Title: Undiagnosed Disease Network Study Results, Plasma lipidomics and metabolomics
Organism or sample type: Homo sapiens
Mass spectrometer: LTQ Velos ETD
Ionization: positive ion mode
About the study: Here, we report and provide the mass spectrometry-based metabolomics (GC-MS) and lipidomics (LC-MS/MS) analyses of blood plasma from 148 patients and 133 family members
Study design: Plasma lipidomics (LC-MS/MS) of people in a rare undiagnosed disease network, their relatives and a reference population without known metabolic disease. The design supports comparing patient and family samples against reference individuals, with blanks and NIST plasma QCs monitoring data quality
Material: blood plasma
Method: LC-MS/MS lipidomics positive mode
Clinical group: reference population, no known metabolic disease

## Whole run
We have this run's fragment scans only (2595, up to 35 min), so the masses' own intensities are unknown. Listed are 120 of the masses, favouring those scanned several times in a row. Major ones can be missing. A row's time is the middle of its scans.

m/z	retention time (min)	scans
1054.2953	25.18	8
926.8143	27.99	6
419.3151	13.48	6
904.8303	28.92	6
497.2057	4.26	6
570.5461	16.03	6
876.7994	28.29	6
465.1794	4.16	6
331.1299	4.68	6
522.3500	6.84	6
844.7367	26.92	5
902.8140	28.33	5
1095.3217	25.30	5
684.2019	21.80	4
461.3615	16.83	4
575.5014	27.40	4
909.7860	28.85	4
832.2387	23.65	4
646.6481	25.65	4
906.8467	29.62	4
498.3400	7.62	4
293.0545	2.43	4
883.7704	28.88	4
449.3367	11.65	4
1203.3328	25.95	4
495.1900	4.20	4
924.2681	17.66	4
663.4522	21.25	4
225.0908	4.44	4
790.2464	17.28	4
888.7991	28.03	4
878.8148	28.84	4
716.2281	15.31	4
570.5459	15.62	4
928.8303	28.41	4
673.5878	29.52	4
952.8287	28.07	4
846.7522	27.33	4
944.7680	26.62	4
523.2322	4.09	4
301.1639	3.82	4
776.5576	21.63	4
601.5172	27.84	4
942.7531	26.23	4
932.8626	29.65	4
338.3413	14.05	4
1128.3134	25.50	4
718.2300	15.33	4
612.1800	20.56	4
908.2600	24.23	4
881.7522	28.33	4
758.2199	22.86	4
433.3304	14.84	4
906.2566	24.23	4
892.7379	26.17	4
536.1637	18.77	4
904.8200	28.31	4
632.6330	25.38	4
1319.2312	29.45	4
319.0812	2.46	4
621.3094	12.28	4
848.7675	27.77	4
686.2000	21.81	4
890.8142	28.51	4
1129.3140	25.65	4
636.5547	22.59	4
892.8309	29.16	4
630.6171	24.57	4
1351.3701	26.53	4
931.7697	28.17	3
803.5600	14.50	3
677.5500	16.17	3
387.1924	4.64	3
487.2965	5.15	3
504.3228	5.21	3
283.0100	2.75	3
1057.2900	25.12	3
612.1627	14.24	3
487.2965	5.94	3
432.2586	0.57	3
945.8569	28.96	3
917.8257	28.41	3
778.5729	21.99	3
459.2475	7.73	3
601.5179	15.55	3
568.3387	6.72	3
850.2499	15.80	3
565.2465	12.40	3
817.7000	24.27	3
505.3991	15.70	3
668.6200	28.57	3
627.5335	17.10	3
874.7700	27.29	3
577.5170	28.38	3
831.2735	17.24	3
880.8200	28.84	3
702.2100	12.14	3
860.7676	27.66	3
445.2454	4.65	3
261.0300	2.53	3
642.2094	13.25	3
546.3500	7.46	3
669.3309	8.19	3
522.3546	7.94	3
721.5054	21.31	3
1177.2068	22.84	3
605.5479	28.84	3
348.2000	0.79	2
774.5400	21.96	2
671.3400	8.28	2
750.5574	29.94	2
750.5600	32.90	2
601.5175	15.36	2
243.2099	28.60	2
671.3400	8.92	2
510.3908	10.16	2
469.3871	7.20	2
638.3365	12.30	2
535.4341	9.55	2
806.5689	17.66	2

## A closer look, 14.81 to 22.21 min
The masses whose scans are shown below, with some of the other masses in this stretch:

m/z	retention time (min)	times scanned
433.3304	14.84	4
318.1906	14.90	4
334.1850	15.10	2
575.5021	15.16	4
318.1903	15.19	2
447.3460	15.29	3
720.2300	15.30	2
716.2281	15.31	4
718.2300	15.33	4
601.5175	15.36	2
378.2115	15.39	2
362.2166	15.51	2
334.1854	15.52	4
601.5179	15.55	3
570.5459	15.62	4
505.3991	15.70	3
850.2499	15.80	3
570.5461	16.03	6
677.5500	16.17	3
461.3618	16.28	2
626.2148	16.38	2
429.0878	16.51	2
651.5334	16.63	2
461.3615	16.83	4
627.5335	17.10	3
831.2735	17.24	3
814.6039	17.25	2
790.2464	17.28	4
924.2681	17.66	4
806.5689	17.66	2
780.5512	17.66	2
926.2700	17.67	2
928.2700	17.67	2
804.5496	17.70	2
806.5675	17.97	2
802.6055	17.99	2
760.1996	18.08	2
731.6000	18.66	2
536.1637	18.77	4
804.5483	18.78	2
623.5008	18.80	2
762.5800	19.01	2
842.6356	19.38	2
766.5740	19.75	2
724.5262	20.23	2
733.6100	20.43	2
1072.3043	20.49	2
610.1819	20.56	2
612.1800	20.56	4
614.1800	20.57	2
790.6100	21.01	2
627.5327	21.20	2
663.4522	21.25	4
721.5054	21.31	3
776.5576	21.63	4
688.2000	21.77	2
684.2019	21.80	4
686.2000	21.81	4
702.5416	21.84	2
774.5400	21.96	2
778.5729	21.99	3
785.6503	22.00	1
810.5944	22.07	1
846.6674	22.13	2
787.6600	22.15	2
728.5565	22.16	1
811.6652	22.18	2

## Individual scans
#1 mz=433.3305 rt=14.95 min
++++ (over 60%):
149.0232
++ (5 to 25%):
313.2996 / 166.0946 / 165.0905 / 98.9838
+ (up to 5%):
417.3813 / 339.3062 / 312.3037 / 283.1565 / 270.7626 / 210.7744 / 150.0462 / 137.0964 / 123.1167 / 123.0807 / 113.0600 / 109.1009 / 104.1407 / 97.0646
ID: Ion formula probably C27H45O4+. Estimated probability 0.87.
Fragment ions: 165.0905 = C10H13O2+; 149.0232 = C8H5O3+

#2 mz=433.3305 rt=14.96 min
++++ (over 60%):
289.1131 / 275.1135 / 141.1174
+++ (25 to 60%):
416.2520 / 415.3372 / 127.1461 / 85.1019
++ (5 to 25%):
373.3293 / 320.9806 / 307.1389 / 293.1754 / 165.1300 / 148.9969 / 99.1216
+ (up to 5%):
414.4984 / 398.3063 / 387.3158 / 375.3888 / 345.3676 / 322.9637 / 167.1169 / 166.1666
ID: Ion formula probably C27H45O4+. A better scan would help confirm this. Some main peaks are unassigned, so the spectrum may be mixed.

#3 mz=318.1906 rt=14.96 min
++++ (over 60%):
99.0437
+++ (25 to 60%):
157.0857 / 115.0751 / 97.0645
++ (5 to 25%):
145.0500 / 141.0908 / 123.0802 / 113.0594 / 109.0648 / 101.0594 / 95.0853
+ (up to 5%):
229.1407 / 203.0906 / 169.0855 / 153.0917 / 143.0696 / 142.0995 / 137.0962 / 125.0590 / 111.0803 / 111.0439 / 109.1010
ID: Ion C15H28NO6+, likely [M+NH4]+ of C15H24O6; structure open. Estimated probability 0.87.
Fragment ions: 169.0855 = C9H13O3+ loss of C6H15NO3; 157.0857 = C8H13O3+ loss of C7H15NO3; 145.0500 = C6H9O4+ loss of C9H19NO2; 141.0908 = C8H13O2+ loss of C7H15NO4; 137.0962 = C9H13O+ loss of C6H15NO5; 125.0590 = C7H9O2+ loss of C8H19NO4; 123.0802 = C8H11O+ loss of C7H17NO5; 115.0751 = C6H11O2+; 113.0594 = C6H9O2+; 109.0648 = C7H9O+; 101.0594 = C5H9O2+; 99.0437 = C5H7O2+; 97.0645 = C6H9O+; 95.0853 = C7H11+
Chance of each structure for C15H24O6 [M+NH4]+: CC=COC1C(C2COC(C)(C)O2)OC2OC(C)(C)OC21 (0.11); not listed (0.89)

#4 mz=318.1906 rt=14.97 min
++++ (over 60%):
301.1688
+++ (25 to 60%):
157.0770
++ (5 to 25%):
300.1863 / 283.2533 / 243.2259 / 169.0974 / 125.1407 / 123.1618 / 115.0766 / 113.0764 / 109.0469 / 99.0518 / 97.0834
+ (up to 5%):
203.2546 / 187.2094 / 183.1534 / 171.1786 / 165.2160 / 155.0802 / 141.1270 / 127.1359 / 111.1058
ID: Composition C15H28NO6+; not identified further. A better scan would help confirm this.

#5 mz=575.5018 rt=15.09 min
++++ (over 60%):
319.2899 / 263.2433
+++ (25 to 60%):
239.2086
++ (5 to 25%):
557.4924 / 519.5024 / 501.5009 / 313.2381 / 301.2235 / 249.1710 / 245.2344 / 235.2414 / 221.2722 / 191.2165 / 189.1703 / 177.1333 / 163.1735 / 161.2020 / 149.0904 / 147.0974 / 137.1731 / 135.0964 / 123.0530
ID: Composition C37H67O4+; not identified further. A better scan would help confirm this.

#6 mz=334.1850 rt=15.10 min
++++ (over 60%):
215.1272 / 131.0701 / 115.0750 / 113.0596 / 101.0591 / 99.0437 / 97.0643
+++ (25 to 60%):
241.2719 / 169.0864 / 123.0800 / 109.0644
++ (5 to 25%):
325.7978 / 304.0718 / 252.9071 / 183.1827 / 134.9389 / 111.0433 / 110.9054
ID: Ion formula probably C15H28NO7+. This spectrum alone may not be enough to confirm it. Estimated probability 0.79.
Fragment ions: 215.1272 = C11H19O4+ loss of C4H9NO3; 169.0864 = C9H13O3+ loss of C6H15NO4; 131.0701 = C6H11O3+; 123.0800 = C8H11O+; 115.0750 = C6H11O2+; 113.0596 = C6H9O2+; 111.0433 = C6H7O2+; 109.0644 = C7H9O+; 101.0591 = C5H9O2+; 99.0437 = C5H7O2+; 97.0643 = C6H9O+

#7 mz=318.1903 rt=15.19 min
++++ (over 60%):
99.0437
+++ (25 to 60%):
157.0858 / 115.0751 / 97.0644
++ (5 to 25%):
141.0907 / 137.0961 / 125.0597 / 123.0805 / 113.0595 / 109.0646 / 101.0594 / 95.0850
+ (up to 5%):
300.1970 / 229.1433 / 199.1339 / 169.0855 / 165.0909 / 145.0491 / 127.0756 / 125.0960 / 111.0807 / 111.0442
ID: Ion C15H28NO6+, likely [M+NH4]+ of C15H24O6; structure open. Estimated probability 0.88.
Fragment ions: 169.0855 = C9H13O3+ loss of C6H15NO3; 157.0858 = C8H13O3+ loss of C7H15NO3; 145.0491 = C6H9O4+ loss of C9H19NO2; 141.0907 = C8H13O2+ loss of C7H15NO4; 137.0961 = C9H13O+ loss of C6H15NO5; 125.0597 = C7H9O2+ loss of C8H19NO4; 123.0805 = C8H11O+ loss of C7H17NO5; 115.0751 = C6H11O2+; 113.0595 = C6H9O2+; 111.0442 = C6H7O2+; 109.0646 = C7H9O+; 101.0594 = C5H9O2+; 99.0437 = C5H7O2+; 97.0644 = C6H9O+; 95.0850 = C7H11+
Chance of each structure for C15H24O6 [M+NH4]+: CC=COC1C(C2COC(C)(C)O2)OC2OC(C)(C)OC21 (0.11); not listed (0.89)

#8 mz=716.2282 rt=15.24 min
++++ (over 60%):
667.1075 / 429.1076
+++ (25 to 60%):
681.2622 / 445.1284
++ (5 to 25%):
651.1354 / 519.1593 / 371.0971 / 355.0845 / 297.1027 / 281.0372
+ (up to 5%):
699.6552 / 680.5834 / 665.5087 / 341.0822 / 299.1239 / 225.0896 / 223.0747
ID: Reads as siloxane background ion. A better scan would help confirm this. Estimated probability 0.93.

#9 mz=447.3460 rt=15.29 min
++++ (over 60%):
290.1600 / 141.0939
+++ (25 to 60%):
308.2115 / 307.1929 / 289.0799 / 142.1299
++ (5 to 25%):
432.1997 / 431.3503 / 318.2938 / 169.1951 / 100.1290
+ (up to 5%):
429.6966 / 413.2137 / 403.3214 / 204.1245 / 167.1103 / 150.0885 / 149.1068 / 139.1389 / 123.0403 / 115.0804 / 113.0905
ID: Ion formula probably C28H47O4+. Some main peaks are unassigned, so the spectrum may be mixed.

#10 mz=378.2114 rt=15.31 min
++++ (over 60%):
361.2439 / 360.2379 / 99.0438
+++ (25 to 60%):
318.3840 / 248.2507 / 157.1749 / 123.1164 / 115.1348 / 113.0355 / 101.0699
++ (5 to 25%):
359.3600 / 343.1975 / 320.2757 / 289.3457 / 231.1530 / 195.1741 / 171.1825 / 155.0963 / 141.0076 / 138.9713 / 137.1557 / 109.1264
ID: Low-mass fragments fit 123.1164 C9H15+, 99.0438 C5H7O2+.

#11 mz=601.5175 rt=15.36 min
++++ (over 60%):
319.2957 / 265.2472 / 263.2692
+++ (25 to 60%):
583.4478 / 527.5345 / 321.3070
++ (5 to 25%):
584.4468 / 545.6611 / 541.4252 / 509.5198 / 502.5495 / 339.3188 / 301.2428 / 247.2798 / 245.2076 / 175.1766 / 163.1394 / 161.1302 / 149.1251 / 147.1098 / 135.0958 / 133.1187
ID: Ion formula probably C39H69O4+.

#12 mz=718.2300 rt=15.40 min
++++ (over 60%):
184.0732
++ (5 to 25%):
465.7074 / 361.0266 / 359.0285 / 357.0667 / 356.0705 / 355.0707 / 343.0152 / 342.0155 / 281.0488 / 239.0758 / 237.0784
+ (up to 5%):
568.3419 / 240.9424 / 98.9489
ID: Tentative formulas, best first: C27H45NO19P+ 0.49.

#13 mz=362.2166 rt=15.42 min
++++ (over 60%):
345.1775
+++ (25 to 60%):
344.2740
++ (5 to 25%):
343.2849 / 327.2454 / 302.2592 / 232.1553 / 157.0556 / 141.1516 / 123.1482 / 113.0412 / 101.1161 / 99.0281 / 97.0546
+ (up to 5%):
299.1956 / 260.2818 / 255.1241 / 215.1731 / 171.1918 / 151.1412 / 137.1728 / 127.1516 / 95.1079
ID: Composition C17H32NO7+; not identified further. A better scan would help confirm this.

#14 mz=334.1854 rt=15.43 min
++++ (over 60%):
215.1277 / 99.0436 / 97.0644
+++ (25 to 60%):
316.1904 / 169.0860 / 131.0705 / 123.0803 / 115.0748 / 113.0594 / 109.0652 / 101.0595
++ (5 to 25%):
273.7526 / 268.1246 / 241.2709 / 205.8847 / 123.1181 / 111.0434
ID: Ion formula probably C15H28NO7+. This spectrum alone may not be enough to confirm it. Estimated probability 0.82.
Fragment ions: 215.1277 = C11H19O4+ loss of C4H9NO3; 169.0860 = C9H13O3+ loss of C6H15NO4; 131.0705 = C6H11O3+; 123.0803 = C8H11O+; 115.0748 = C6H11O2+; 113.0594 = C6H9O2+; 111.0434 = C6H7O2+; 109.0652 = C7H9O+; 101.0595 = C5H9O2+; 99.0436 = C5H7O2+; 97.0644 = C6H9O+

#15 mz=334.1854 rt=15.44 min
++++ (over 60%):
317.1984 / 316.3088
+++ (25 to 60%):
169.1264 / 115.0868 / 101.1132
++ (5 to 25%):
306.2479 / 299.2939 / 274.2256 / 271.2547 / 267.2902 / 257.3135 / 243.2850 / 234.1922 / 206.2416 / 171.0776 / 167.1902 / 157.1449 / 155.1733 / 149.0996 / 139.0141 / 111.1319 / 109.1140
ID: Low-mass fragments fit 139.0141 C5H3N2O3+, 115.0868 C5H11N2O+.

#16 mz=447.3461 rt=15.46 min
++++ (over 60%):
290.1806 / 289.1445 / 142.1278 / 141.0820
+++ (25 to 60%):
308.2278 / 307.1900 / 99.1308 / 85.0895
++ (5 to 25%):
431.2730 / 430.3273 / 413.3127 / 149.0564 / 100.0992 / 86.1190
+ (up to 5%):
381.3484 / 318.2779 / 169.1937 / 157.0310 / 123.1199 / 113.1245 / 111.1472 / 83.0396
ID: Ion formula probably C28H47O4+. Some main peaks are unassigned, so the spectrum may be mixed.

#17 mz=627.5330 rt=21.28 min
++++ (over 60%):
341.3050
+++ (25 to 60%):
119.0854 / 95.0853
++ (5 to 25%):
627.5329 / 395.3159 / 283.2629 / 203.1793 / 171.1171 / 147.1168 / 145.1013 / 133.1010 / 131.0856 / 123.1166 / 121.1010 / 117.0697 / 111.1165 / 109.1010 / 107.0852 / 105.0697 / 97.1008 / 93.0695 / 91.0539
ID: Ion C41H71O4+, likely [M+H-H2O]+ of C41H72O5; structure open. Estimated probability 0.95. Class: Glycerolipids.
Fragment ions: 627.5329 = C41H71O4+ precursor; 395.3159 = C24H43O4+; 341.3050 = C21H41O3+; 283.2629 = C18H35O2+; 203.1793 = C15H23+; 171.1171 = C13H15+; 147.1168 = C11H15+; 145.1013 = C11H13+; 133.1010 = C10H13+; 131.0856 = C10H11+; 123.1166 = C9H15+; 121.1010 = C9H13+; 119.0854 = C9H11+; 117.0697 = C9H9+; 111.1165 = C8H15+; 109.1010 = C8H13+; 107.0852 = C8H11+; 105.0697 = C8H9+; 97.1008 = C7H13+; 95.0853 = C7H11+; 93.0695 = C7H9+; 91.0539 = C7H7+

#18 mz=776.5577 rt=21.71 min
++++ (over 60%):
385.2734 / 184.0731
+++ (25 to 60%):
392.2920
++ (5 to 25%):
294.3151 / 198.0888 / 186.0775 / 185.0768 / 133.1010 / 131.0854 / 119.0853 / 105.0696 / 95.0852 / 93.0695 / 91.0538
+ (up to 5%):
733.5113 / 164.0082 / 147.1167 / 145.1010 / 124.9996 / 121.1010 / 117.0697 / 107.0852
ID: Composition C45H79NO7P+; not identified further. Estimated probability 0.99. Class: Glycerophospholipids.
Fragment ions: 392.2920 = C20H43NO4P+; 385.2734 = C25H37O3+; 294.3151 = C20H40N+; 198.0888 = C6H17NO4P+; 184.0731 = C5H15NO4P+; 145.1010 = C11H13+; 133.1010 = C10H13+; 131.0854 = C10H11+; 119.0853 = C9H11+; 117.0697 = C9H9+; 107.0852 = C8H11+; 105.0696 = C8H9+; 95.0852 = C7H11+; 93.0695 = C7H9+; 91.0538 = C7H7+

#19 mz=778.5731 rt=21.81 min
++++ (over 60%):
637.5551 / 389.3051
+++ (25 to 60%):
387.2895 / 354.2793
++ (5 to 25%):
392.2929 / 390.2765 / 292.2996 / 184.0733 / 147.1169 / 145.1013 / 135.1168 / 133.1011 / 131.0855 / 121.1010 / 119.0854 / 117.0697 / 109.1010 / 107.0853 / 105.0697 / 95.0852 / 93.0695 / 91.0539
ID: Composition C45H81NO7P+; not identified further. Estimated probability 1.00. Class: Glycerophospholipids.
Fragment ions: 637.5551 = C43H73O3+ loss of C2H8NO4P; 390.2765 = C20H41NO4P+; 389.3051 = C25H41O3+; 387.2895 = C25H39O3+; 354.2793 = C24H36NO+; 292.2996 = C20H38N+; 184.0733 = C5H15NO4P+; 147.1169 = C11H15+; 145.1013 = C11H13+; 135.1168 = C10H15+; 133.1011 = C10H13+; 131.0855 = C10H11+; 121.1010 = C9H13+; 119.0854 = C9H11+; 117.0697 = C9H9+; 109.1010 = C8H13+; 107.0853 = C8H11+; 105.0697 = C8H9+; 95.0852 = C7H11+; 93.0695 = C7H9+; 91.0539 = C7H7+

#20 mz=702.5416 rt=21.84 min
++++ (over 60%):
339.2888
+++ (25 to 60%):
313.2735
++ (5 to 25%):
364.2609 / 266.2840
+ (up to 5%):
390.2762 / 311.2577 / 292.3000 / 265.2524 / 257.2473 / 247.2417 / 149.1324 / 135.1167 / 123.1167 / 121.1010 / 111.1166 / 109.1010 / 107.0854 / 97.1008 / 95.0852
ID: Ion C39H77NO7P+, likely [M+H]+ of C39H76NO7P; structure open. Estimated probability 0.99. Class: Glycerophospholipids.
Fragment ions: 364.2609 = C18H39NO4P+; 339.2888 = C21H39O3+; 313.2735 = C19H37O3+; 266.2840 = C18H36N+

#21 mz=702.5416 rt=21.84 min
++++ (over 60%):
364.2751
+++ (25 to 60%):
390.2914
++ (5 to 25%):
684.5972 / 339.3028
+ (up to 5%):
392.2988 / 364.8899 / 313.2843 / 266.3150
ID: Ion formula probably C39H77NO7P+. Estimated probability 0.73. Class: Glycerophospholipids.
Fragment ions: 339.3028 = C25H39+

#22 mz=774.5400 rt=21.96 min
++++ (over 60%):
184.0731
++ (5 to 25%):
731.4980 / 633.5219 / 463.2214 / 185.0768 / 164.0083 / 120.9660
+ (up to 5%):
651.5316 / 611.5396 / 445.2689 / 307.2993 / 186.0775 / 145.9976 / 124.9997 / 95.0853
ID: Ion formula probably C43H78NNaO7P+. A better scan would help confirm this. Estimated probability 0.69.
Fragment ions: 731.4980 = C41H73NaO7P+ loss of C2H5N; 463.2214 = C23H37NaO6P+; 307.2993 = C21H39O+; 164.0083 = C2H8NNaO4P+

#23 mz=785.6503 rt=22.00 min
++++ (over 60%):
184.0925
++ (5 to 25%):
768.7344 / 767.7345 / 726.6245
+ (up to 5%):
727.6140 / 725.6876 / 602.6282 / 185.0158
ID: Ion formula probably C45H90N2O6P+. A better scan would help confirm this. Some main peaks are unassigned, so the spectrum may be mixed.

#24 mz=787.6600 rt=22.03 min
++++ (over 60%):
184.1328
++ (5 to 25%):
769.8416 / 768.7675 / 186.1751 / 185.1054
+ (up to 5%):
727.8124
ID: Tentatively the lipid SM 40:2;O2 (C45H89N2O6P, [M+H]+). The selected precursor is its M+2 isotope peak. Estimated probability 0.52.

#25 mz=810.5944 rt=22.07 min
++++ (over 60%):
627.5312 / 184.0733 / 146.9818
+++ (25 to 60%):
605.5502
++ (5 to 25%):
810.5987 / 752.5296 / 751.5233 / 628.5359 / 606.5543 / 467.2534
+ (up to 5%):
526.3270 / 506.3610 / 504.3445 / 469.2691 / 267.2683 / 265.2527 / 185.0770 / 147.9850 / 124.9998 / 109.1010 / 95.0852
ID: Ion formula probably C44H86NNaO8P+. A better scan would help confirm this. Estimated probability 0.83.
Fragment ions: 810.5987 = C44H86NNaO8P+ precursor; 751.5233 = C41H77NaO8P+ loss of C3H9N; 605.5502 = C39H73O4+; 467.2534 = C23H41NaO6P+; 146.9818 = C2H5NaO4P+

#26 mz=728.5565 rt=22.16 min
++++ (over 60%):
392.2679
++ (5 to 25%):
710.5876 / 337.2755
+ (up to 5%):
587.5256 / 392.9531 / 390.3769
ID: Ion formula probably C41H79NO7P+. Estimated probability 0.72. Class: Glycerophospholipids.
Fragment ions: 337.2755 = C24H35N+•

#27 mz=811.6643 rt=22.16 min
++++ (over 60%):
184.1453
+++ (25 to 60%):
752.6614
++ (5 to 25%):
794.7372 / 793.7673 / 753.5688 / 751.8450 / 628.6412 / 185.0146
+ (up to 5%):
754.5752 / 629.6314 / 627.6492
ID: Ion C47H92N2O6P+, likely [M+H]+ of C47H91N2O6P; structure open. A better scan would help confirm this. Estimated probability 0.73.

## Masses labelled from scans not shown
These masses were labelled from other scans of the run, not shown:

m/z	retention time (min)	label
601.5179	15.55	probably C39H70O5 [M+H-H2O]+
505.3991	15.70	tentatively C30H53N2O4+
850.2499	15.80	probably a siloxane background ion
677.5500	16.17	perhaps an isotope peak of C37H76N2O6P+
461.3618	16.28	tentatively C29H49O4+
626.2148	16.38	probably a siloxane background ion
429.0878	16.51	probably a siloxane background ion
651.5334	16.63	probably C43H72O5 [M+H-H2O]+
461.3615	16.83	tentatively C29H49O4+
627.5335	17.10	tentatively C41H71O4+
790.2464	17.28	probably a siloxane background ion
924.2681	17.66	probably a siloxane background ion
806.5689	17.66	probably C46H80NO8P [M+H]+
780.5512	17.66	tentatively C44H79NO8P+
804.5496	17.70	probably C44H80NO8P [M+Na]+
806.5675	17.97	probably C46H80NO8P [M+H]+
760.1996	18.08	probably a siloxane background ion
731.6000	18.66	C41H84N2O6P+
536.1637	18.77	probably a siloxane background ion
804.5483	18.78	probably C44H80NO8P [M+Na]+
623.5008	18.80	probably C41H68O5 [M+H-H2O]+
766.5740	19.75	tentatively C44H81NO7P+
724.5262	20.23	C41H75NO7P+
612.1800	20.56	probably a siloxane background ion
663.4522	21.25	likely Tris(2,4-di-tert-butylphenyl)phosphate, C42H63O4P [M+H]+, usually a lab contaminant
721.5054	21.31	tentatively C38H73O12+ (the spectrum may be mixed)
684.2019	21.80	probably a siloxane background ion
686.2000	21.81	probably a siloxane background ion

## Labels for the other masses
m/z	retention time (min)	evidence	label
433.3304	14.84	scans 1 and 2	tentatively C27H45O4+
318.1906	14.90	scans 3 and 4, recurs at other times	probably C15H24O6 [M+NH4]+ (perhaps background, or a peak's tail)
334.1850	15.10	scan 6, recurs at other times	tentatively C15H28NO7+ (perhaps background, or a peak's tail)
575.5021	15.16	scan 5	probably C37H67O4+
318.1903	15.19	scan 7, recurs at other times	probably C15H24O6 [M+NH4]+ (perhaps background, or a peak's tail)
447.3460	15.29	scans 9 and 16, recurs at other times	tentatively C28H47O4+ (the spectrum may be mixed) (perhaps background, or a peak's tail)
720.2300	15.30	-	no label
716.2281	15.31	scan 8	probably a siloxane background ion
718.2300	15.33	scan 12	no label
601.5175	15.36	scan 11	tentatively C39H69O4+
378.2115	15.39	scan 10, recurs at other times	no label (perhaps background, or a peak's tail)
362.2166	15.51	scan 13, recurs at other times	probably C17H32NO7+ (perhaps background, or a peak's tail)
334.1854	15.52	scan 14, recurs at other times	tentatively C15H28NO7+ (perhaps background, or a peak's tail)
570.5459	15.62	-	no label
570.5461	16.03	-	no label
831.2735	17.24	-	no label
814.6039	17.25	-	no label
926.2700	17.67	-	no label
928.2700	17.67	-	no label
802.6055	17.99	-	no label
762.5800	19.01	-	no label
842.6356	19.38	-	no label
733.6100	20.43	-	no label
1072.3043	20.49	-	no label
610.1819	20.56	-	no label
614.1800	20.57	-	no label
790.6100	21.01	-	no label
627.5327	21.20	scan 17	probably C41H72O5 [M+H-H2O]+
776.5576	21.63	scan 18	C45H79NO7P+
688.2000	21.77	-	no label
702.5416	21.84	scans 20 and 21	probably C39H76NO7P [M+H]+
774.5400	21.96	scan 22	tentatively C43H78NNaO7P+
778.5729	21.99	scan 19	C45H81NO7P+
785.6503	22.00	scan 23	tentatively C45H90N2O6P+ (the spectrum may be mixed)
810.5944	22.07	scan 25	tentatively C44H86NNaO8P+
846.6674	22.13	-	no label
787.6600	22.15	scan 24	perhaps an isotope peak of C45H90N2O6P+
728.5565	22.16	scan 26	tentatively C41H79NO7P+
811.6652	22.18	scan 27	probably C47H91N2O6P [M+H]+